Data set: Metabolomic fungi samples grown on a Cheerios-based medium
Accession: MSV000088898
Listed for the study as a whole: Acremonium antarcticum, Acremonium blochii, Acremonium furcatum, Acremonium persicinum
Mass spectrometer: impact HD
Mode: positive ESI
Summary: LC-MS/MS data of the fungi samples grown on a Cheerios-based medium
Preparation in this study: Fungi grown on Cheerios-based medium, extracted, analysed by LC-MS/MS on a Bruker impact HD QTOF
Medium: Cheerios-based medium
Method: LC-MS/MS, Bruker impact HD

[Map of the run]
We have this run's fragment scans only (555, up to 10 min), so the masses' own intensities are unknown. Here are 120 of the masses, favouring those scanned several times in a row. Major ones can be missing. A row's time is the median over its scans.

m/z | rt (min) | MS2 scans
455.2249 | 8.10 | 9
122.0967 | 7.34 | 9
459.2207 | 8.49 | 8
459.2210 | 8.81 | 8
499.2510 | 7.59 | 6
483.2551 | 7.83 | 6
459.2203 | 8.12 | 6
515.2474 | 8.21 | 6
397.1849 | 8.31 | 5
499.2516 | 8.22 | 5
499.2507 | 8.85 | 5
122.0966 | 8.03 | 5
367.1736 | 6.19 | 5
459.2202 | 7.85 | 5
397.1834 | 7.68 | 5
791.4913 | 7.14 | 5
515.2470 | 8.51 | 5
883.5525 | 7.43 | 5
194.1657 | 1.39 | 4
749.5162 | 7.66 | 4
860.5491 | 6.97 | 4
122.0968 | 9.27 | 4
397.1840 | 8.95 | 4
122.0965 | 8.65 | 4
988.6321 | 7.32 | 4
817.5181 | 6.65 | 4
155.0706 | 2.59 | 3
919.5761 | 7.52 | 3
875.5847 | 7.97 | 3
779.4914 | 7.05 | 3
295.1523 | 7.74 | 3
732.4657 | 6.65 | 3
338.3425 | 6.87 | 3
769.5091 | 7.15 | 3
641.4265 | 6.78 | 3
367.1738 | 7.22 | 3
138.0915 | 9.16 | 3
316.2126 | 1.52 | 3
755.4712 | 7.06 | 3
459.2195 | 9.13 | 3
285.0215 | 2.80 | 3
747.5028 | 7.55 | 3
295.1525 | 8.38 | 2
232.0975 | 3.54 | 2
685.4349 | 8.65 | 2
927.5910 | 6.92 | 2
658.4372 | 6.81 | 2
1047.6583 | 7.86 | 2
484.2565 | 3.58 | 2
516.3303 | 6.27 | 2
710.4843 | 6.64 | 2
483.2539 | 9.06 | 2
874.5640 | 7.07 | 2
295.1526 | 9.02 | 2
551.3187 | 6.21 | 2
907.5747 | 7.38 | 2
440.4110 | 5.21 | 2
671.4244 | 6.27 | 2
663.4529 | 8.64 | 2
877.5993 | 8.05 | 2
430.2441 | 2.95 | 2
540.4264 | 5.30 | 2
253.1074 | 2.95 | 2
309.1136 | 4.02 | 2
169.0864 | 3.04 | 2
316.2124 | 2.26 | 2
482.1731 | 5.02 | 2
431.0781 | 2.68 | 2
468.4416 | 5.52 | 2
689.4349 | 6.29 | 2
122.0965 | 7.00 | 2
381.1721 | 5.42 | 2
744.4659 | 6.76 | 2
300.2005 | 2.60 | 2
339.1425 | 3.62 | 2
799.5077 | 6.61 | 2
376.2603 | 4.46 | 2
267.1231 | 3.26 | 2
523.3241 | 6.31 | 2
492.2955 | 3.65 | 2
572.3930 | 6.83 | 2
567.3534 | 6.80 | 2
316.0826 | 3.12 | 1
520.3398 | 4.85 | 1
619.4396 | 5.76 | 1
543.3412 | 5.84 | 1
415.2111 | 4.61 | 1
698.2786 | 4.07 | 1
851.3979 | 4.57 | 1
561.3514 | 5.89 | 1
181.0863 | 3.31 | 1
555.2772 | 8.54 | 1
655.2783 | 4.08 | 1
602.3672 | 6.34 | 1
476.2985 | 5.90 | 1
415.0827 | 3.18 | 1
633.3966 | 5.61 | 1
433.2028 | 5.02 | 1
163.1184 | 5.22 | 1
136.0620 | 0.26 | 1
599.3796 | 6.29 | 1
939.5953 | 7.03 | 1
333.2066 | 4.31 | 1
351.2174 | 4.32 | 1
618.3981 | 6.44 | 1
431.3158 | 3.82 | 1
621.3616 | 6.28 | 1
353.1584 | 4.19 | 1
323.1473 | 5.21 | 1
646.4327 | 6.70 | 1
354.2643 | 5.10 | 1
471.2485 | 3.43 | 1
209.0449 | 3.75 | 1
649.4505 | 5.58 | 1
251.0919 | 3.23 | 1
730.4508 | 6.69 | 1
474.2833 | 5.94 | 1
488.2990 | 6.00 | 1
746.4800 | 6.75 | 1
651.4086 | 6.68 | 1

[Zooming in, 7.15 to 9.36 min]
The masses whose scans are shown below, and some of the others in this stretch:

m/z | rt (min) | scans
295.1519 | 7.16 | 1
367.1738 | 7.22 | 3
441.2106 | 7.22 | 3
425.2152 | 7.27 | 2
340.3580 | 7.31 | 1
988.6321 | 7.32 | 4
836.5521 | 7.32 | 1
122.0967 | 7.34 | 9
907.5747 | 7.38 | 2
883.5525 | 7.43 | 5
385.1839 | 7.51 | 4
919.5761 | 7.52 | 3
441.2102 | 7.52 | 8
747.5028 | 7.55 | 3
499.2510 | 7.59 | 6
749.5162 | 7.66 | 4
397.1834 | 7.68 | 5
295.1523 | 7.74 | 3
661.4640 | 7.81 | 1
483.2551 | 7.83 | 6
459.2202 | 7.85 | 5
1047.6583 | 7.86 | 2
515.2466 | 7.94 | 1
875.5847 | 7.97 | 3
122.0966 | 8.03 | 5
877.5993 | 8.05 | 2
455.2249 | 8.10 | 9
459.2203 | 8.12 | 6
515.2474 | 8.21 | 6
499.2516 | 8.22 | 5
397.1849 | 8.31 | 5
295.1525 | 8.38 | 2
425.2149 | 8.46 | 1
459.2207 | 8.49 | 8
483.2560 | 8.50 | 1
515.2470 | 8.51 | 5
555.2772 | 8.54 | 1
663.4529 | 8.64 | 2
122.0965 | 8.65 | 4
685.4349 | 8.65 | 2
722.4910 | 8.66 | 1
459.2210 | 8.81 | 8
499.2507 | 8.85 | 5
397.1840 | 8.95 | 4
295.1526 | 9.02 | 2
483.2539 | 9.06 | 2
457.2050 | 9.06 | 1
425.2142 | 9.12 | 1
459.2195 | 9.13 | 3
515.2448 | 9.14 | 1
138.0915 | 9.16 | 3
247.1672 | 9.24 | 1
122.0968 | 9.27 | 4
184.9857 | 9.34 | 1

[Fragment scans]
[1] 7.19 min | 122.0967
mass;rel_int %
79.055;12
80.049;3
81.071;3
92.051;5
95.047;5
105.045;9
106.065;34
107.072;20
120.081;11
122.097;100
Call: Likely formula C8H11N ([M+H]+, ion C8H12N+). Estimated probability 1.00.
Possible structures for C8H11N [M+H]+ (probability):
  0.38 2,4,6-Trimethylpyridine, Cc1cc(C)nc(C)c1
  0.04 2,3,6-trimethylpyridine, Cc1ccc(C)c(C)n1
  0.58 none of these
Assigned peaks:
  79.055 = C6H7+ loss of C2H5N
  80.049 = C5H6N+ loss of C3H6
  81.071 = C6H9+ loss of C2H3N
  92.051 = C6H6N+ loss of C2H6
  106.065 = C7H8N+ loss of CH4
  122.097 = precursor

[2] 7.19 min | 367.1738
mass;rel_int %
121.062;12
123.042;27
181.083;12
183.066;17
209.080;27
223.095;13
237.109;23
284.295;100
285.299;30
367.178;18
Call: Tentative composition C19H27O7+. This scan alone may not settle the call. Some main peaks are unassigned, so the spectrum may be mixed.

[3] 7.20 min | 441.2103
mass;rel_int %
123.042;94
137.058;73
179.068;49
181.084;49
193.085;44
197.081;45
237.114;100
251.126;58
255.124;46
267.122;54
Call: Likely formula C20H34O9 ([M+Na]+, ion C20H34NaO9+). This scan alone may not settle the call. Estimated probability 0.81.
Assigned peaks:
  179.068 = C8H12NaO3+
  181.084 = C8H14NaO3+
  193.085 = C9H14NaO3+
  197.081 = C10H13O4+
  255.124 = C13H19O5+ loss of C7H15NaO4

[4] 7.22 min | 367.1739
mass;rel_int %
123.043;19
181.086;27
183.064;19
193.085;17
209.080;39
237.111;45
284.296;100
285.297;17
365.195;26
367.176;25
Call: Tentative composition C19H27O7+. This scan alone may not settle the call.

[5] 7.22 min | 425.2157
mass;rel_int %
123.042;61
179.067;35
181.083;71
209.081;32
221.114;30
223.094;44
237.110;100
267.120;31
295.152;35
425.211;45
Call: Likely formula C20H34O8 ([M+Na]+, ion C20H34NaO8+). Estimated probability 0.89.
Assigned peaks:
  181.083 = C8H14NaO3+
  221.114 = C11H18NaO3+
  223.094 = C10H16NaO4+
  267.120 = C12H20NaO5+ loss of C8H14O3
  295.152 = C14H24NaO5+ loss of C6H10O3
  425.211 = precursor

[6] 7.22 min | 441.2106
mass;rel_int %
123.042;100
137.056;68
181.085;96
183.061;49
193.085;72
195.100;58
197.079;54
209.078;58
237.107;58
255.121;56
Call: Likely formula C20H34O9 ([M+Na]+, ion C20H34NaO9+). This scan alone may not settle the call. Estimated probability 0.81.
Assigned peaks:
  181.085 = C8H14NaO3+
  193.085 = C9H14NaO3+
  195.100 = C9H16NaO3+
  197.079 = C8H14NaO4+

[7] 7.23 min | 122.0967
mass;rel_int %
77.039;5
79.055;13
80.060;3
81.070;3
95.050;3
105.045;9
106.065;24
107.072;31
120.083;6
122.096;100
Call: The ion is C8H12N+. Estimated probability 1.00. Likely class: Pyridines and derivatives.
Assigned peaks:
  77.039 = C6H5+ loss of C2H7N
  79.055 = C6H7+ loss of C2H5N
  81.070 = C6H9+ loss of C2H3N
  106.065 = C7H8N+ loss of CH4
  122.096 = precursor

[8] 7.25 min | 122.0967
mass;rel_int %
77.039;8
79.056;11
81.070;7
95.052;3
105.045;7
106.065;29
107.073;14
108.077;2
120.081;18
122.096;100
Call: The ion is C8H12N+. Estimated probability 0.92.
Assigned peaks:
  77.039 = C6H5+ loss of C2H7N
  79.056 = C6H7+ loss of C2H5N
  81.070 = C6H9+ loss of C2H3N
  106.065 = C7H8N+ loss of CH4
  122.096 = precursor

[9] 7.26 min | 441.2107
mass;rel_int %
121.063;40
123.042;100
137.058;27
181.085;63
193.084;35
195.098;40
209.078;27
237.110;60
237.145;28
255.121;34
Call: Likely formula C20H34O9 ([M+Na]+, ion C20H34NaO9+). This scan alone may not settle the call. Estimated probability 0.81.
Assigned peaks:
  121.063 = C6H10NaO+
  193.084 = C9H14NaO3+
  195.098 = C9H16NaO3+
  237.145 = C12H22NaO3+
  255.121 = C11H20NaO5+ loss of C9H14O4

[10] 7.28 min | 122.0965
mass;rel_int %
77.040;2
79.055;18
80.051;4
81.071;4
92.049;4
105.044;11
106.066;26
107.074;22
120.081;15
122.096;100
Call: The ion is C8H12N+. Estimated probability 1.00. Likely class: Pyridines and derivatives.
Assigned peaks:
  77.040 = C6H5+ loss of C2H7N
  79.055 = C6H7+ loss of C2H5N
  81.071 = C6H9+ loss of C2H3N
  92.049 = C6H6N+ loss of C2H6
  106.066 = C7H8N+ loss of CH4
  122.096 = precursor

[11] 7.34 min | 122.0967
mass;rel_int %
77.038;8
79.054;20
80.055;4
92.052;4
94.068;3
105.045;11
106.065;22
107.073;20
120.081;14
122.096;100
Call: Likely formula C8H11N ([M+H]+, ion C8H12N+). Estimated probability 0.89.
Possible structures for C8H11N [M+H]+ (probability):
  0.21 2,4,6-Trimethylpyridine, Cc1cc(C)nc(C)c1
  0.04 3,5-Xylidine, Cc1cc(C)cc(N)c1
  0.03 2,3-Xylidine, Cc1cccc(N)c1C
  0.03 2,4-Dimethylaniline, Cc1ccc(N)c(C)c1
  0.69 none of these
Assigned peaks:
  77.038 = C6H5+ loss of C2H7N
  79.054 = C6H7+ loss of C2H5N
  106.065 = C7H8N+ loss of CH4
  122.096 = precursor

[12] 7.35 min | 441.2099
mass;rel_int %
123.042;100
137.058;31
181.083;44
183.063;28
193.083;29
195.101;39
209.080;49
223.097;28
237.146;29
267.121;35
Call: Tentative composition C20H34NaO9+. This scan alone may not settle the call. Estimated probability 0.67.
Assigned peaks:
  181.083 = C8H14NaO3+
  183.063 = C7H12NaO4+
  193.083 = C9H14NaO3+
  223.097 = C12H15O4+
  237.146 = C12H22NaO3+

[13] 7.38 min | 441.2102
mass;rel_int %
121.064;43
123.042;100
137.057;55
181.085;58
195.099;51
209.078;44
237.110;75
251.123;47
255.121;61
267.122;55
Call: Likely formula C20H34O9 ([M+Na]+, ion C20H34NaO9+). This scan alone may not settle the call. Estimated probability 0.77.
Assigned peaks:
  195.099 = C9H16NaO3+
  255.121 = C11H20NaO5+ loss of C9H14O4

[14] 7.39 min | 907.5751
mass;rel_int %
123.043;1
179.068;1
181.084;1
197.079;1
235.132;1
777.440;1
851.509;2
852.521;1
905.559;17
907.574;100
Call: Tentative composition C48H84NaO14+. This scan alone may not settle the call.

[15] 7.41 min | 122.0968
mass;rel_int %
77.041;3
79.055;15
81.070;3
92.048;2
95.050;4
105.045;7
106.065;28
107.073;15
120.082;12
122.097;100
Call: Likely formula C8H11N ([M+H]+, ion C8H12N+). Estimated probability 0.89.
Possible structures for C8H11N [M+H]+ (probability):
  0.21 2,4,6-Trimethylpyridine, Cc1cc(C)nc(C)c1
  0.04 3,5-Xylidine, Cc1cc(C)cc(N)c1
  0.03 2,3-Xylidine, Cc1cccc(N)c1C
  0.03 2,4-Dimethylaniline, Cc1ccc(N)c(C)c1
  0.69 none of these
Assigned peaks:
  79.055 = C6H7+ loss of C2H5N
  81.070 = C6H9+ loss of C2H3N
  106.065 = C7H8N+ loss of CH4
  122.097 = precursor

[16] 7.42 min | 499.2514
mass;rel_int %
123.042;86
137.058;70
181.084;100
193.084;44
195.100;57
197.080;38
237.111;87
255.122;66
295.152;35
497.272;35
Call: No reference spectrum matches. Formula candidates: C23H40NaO10+ 0.12.

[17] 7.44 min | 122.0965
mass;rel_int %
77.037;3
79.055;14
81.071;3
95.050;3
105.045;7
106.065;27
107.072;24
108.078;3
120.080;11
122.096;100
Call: Likely formula C8H11N ([M+H]+, ion C8H12N+). Estimated probability 1.00. Likely class: Pyridines and derivatives.
Possible structures for C8H11N [M+H]+ (probability):
  0.38 2,4,6-Trimethylpyridine, Cc1cc(C)nc(C)c1
  0.04 2,3,6-trimethylpyridine, Cc1ccc(C)c(C)n1
  0.58 none of these
Assigned peaks:
  79.055 = C6H7+ loss of C2H5N
  81.071 = C6H9+ loss of C2H3N
  106.065 = C7H8N+ loss of CH4
  122.096 = precursor

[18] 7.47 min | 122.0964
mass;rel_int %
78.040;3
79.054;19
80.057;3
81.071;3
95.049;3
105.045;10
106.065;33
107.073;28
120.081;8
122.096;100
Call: Likely formula C8H11N ([M+H]+, ion C8H12N+). Estimated probability 0.99.
Possible structures for C8H11N [M+H]+ (probability):
  0.38 2,4,6-Trimethylpyridine, Cc1cc(C)nc(C)c1
  0.04 2,3,6-trimethylpyridine, Cc1ccc(C)c(C)n1
  0.58 none of these
Assigned peaks:
  79.054 = C6H7+ loss of C2H5N
  106.065 = C7H8N+ loss of CH4
  122.096 = precursor

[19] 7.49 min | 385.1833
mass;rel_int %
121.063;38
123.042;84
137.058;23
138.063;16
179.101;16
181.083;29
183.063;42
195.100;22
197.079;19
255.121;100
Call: Tentative composition C17H30NaO8+. Estimated probability 0.60.
Assigned peaks:
  121.063 = C6H10NaO+
  181.083 = C8H14NaO3+
  183.063 = C7H12NaO4+
  195.100 = C9H16NaO3+ loss of C8H14O5
  197.079 = C8H14NaO4+ loss of C9H16O4
  255.121 = C11H20NaO5+ loss of C6H10O3

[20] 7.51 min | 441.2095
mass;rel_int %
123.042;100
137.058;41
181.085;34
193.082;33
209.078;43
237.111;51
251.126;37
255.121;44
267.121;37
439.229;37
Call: Likely formula C20H34O9 ([M+Na]+, ion C20H34NaO9+). This scan alone may not settle the call. Estimated probability 0.80.
Assigned peaks:
  251.126 = C12H20NaO4+ loss of C8H14O5
  255.121 = C11H20NaO5+ loss of C9H14O4
  267.121 = C12H20NaO5+ loss of C8H14O4

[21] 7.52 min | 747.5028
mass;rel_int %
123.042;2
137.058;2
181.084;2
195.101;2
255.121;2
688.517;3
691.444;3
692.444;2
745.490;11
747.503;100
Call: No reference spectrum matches. Formula candidates: C41H72NaO10+ 0.15. Precursor loses C4H8 to 691.444.

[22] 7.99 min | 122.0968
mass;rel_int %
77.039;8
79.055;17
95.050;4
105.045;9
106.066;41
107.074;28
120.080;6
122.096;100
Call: Likely formula C8H11N ([M+H]+, ion C8H12N+). Estimated probability 1.00. Likely class: Pyridines and derivatives.
Possible structures for C8H11N [M+H]+ (probability):
  0.38 2,4,6-Trimethylpyridine, Cc1cc(C)nc(C)c1
  0.04 2,3,6-trimethylpyridine, Cc1ccc(C)c(C)n1
  0.58 none of these
Assigned peaks:
  77.039 = C6H5+ loss of C2H7N
  79.055 = C6H7+ loss of C2H5N
  106.066 = C7H8N+ loss of CH4
  122.096 = precursor

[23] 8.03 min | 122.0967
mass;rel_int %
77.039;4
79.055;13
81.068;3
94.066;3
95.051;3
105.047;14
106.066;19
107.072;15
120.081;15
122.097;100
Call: The ion is C8H12N+. Estimated probability 0.92.
Assigned peaks:
  77.039 = C6H5+ loss of C2H7N
  79.055 = C6H7+ loss of C2H5N
  94.066 = C6H8N+ loss of C2H4
  106.066 = C7H8N+ loss of CH4
  122.097 = precursor

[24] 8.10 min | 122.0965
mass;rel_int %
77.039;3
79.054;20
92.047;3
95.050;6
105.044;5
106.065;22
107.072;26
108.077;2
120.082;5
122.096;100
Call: The ion is C8H12N+. Estimated probability 1.00. Likely class: Pyridines and derivatives.
Assigned peaks:
  77.039 = C6H5+ loss of C2H7N
  79.054 = C6H7+ loss of C2H5N
  106.065 = C7H8N+ loss of CH4
  122.096 = precursor

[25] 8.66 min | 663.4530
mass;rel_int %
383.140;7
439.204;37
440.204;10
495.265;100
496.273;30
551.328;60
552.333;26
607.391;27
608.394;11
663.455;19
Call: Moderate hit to Tris(2,4-di-tert-butylphenyl)phosphate, CC(C)(C)c1ccc(OP(=O)(Oc2ccc(C(C)(C)C)cc2C(C)(C)C)Oc2ccc(C(C)(C)C)cc2C(C)(C)C)c(C(C)(C)C)c1; C42H63O4P as [M+H]+. The formula is firmer than the structure. Belongs to Organic acids and derivatives > Organic phosphoric acids and derivatives.
Assigned peaks:
  383.140 = C22H24O4P+
  439.204 = C26H32O4P+
  495.265 = C30H40O4P+ loss of C12H24
  551.328 = C34H48O4P+ loss of C8H16
  607.391 = C38H56O4P+ loss of C4H8
  663.455 = precursor

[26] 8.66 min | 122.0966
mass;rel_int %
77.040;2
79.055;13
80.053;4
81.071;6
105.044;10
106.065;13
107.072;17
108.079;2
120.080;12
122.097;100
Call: The ion is C8H12N+. Estimated probability 0.92.
Assigned peaks:
  77.040 = C6H5+ loss of C2H7N
  79.055 = C6H7+ loss of C2H5N
  81.071 = C6H9+ loss of C2H3N
  106.065 = C7H8N+ loss of CH4
  122.097 = precursor

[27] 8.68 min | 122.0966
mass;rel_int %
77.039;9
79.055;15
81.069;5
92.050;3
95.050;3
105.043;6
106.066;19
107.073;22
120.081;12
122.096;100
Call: Likely formula C8H11N ([M+H]+, ion C8H12N+). Estimated probability 0.89.
Possible structures for C8H11N [M+H]+ (probability):
  0.21 2,4,6-Trimethylpyridine, Cc1cc(C)nc(C)c1
  0.04 3,5-Xylidine, Cc1cc(C)cc(N)c1
  0.03 2,3-Xylidine, Cc1cccc(N)c1C
  0.03 2,4-Dimethylaniline, Cc1ccc(N)c(C)c1
  0.69 none of these
Assigned peaks:
  77.039 = C6H5+ loss of C2H7N
  79.055 = C6H7+ loss of C2H5N
  81.069 = C6H9+ loss of C2H3N
  92.050 = C6H6N+ loss of C2H6
  106.066 = C7H8N+ loss of CH4
  122.096 = precursor

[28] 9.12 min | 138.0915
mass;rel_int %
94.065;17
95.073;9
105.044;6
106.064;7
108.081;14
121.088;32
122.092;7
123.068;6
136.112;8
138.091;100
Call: Likely formula C8H11NO ([M+H]+, ion C8H12NO+). Estimated probability 0.91.
Assigned peaks:
  94.065 = C6H8N+ loss of C2H4O
  106.064 = C7H8N+ loss of CH4O
  108.081 = C7H10N+ loss of CH2O
  138.091 = precursor

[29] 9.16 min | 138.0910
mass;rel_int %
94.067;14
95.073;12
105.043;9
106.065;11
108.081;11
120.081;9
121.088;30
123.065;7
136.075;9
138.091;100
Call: Likely formula C8H11NO ([M+H]+, ion C8H12NO+). Estimated probability 0.91.
Assigned peaks:
  94.067 = C6H8N+ loss of C2H4O
  106.065 = C7H8N+ loss of CH4O
  108.081 = C7H10N+ loss of CH2O
  120.081 = C8H10N+ loss of H2O
  138.091 = precursor

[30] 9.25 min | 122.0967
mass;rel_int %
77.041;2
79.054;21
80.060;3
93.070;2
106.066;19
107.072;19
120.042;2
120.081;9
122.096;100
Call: Likely formula C8H11N ([M+H]+, ion C8H12N+). Estimated probability 0.97. Likely class: Pyridines and derivatives.
Possible structures for C8H11N [M+H]+ (probability):
  0.38 2,4,6-Trimethylpyridine, Cc1cc(C)nc(C)c1
  0.04 2,3,6-trimethylpyridine, Cc1ccc(C)c(C)n1
  0.58 none of these
Assigned peaks:
  79.054 = C6H7+ loss of C2H5N
  93.070 = C7H9+ loss of CH3N
  106.066 = C7H8N+ loss of CH4
  122.096 = precursor

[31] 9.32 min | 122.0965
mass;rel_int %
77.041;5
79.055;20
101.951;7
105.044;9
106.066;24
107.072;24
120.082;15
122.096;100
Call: Likely formula C8H11N ([M+H]+, ion C8H12N+). Estimated probability 0.98. Likely class: Pyridines and derivatives.
Possible structures for C8H11N [M+H]+ (probability):
  0.38 2,4,6-Trimethylpyridine, Cc1cc(C)nc(C)c1
  0.04 2,3,6-trimethylpyridine, Cc1ccc(C)c(C)n1
  0.58 none of these
Assigned peaks:
  79.055 = C6H7+ loss of C2H5N
  106.066 = C7H8N+ loss of CH4
  122.096 = precursor

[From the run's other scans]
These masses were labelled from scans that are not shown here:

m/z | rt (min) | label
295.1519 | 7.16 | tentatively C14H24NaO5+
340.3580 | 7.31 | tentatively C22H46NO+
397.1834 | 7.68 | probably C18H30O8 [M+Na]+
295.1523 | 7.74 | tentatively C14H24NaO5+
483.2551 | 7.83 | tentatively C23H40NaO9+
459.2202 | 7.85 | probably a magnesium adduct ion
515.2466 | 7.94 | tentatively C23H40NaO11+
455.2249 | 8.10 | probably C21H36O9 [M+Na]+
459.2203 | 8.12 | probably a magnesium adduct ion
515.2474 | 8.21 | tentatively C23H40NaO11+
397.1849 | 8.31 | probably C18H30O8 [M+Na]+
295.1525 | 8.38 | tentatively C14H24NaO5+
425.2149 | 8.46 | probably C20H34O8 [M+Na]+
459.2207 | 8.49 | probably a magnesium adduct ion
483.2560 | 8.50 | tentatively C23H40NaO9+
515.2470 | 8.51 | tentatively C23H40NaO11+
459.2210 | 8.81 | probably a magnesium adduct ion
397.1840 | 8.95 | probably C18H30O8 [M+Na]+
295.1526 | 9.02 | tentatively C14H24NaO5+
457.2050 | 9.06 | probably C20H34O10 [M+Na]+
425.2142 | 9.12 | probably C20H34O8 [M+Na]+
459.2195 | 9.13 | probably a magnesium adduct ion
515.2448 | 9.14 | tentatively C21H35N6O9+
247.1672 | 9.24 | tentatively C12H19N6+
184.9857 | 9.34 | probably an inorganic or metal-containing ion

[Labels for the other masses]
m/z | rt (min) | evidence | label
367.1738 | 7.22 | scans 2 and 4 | tentatively C19H27O7+ (the spectrum may be mixed)
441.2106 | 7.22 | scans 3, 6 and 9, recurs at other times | probably C20H34O9 [M+Na]+ (perhaps background, or a peak's tail)
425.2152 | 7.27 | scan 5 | probably C20H34O8 [M+Na]+
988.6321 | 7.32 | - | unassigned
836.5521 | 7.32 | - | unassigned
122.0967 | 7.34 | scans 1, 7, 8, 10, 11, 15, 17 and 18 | probably C8H11N [M+H]+
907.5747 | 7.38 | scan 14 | tentatively C48H84NaO14+
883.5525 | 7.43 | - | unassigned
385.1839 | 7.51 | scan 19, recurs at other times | tentatively C17H30NaO8+ (perhaps background, or a peak's tail)
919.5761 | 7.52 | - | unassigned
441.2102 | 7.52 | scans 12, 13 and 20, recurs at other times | probably C20H34O9 [M+Na]+ (perhaps background, or a peak's tail)
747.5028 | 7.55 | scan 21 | unassigned
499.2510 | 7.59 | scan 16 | unassigned
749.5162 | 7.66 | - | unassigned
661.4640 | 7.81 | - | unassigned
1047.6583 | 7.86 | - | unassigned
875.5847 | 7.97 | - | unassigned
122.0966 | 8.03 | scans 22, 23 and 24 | probably C8H11N [M+H]+
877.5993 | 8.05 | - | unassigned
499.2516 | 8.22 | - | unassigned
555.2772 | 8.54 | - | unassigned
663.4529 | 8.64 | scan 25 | tentatively Tris(2,4-di-tert-butylphenyl)phosphate or an isomer, C42H63O4P [M+H]+, usually a lab contaminant
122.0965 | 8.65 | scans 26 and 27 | probably C8H11N [M+H]+
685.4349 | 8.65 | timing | probably [M+Na]+ of the molecule that gives 663.4529 (tentatively Tris(2,4-di-tert-butylphenyl)phosphate or an isomer), usually a lab contaminant
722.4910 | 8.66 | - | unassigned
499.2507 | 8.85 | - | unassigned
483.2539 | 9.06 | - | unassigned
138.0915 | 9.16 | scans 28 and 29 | probably C8H11NO [M+H]+
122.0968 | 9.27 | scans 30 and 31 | probably C8H11N [M+H]+

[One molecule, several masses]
- At 8.64 min, 2 masses probably come from one molecule, tentatively Tris(2,4-di-tert-butylphenyl)phosphate or an isomer (C42H63O4P), usually a lab contaminant: 663.4529 [M+H]+ and 685.4349 [M+Na]+.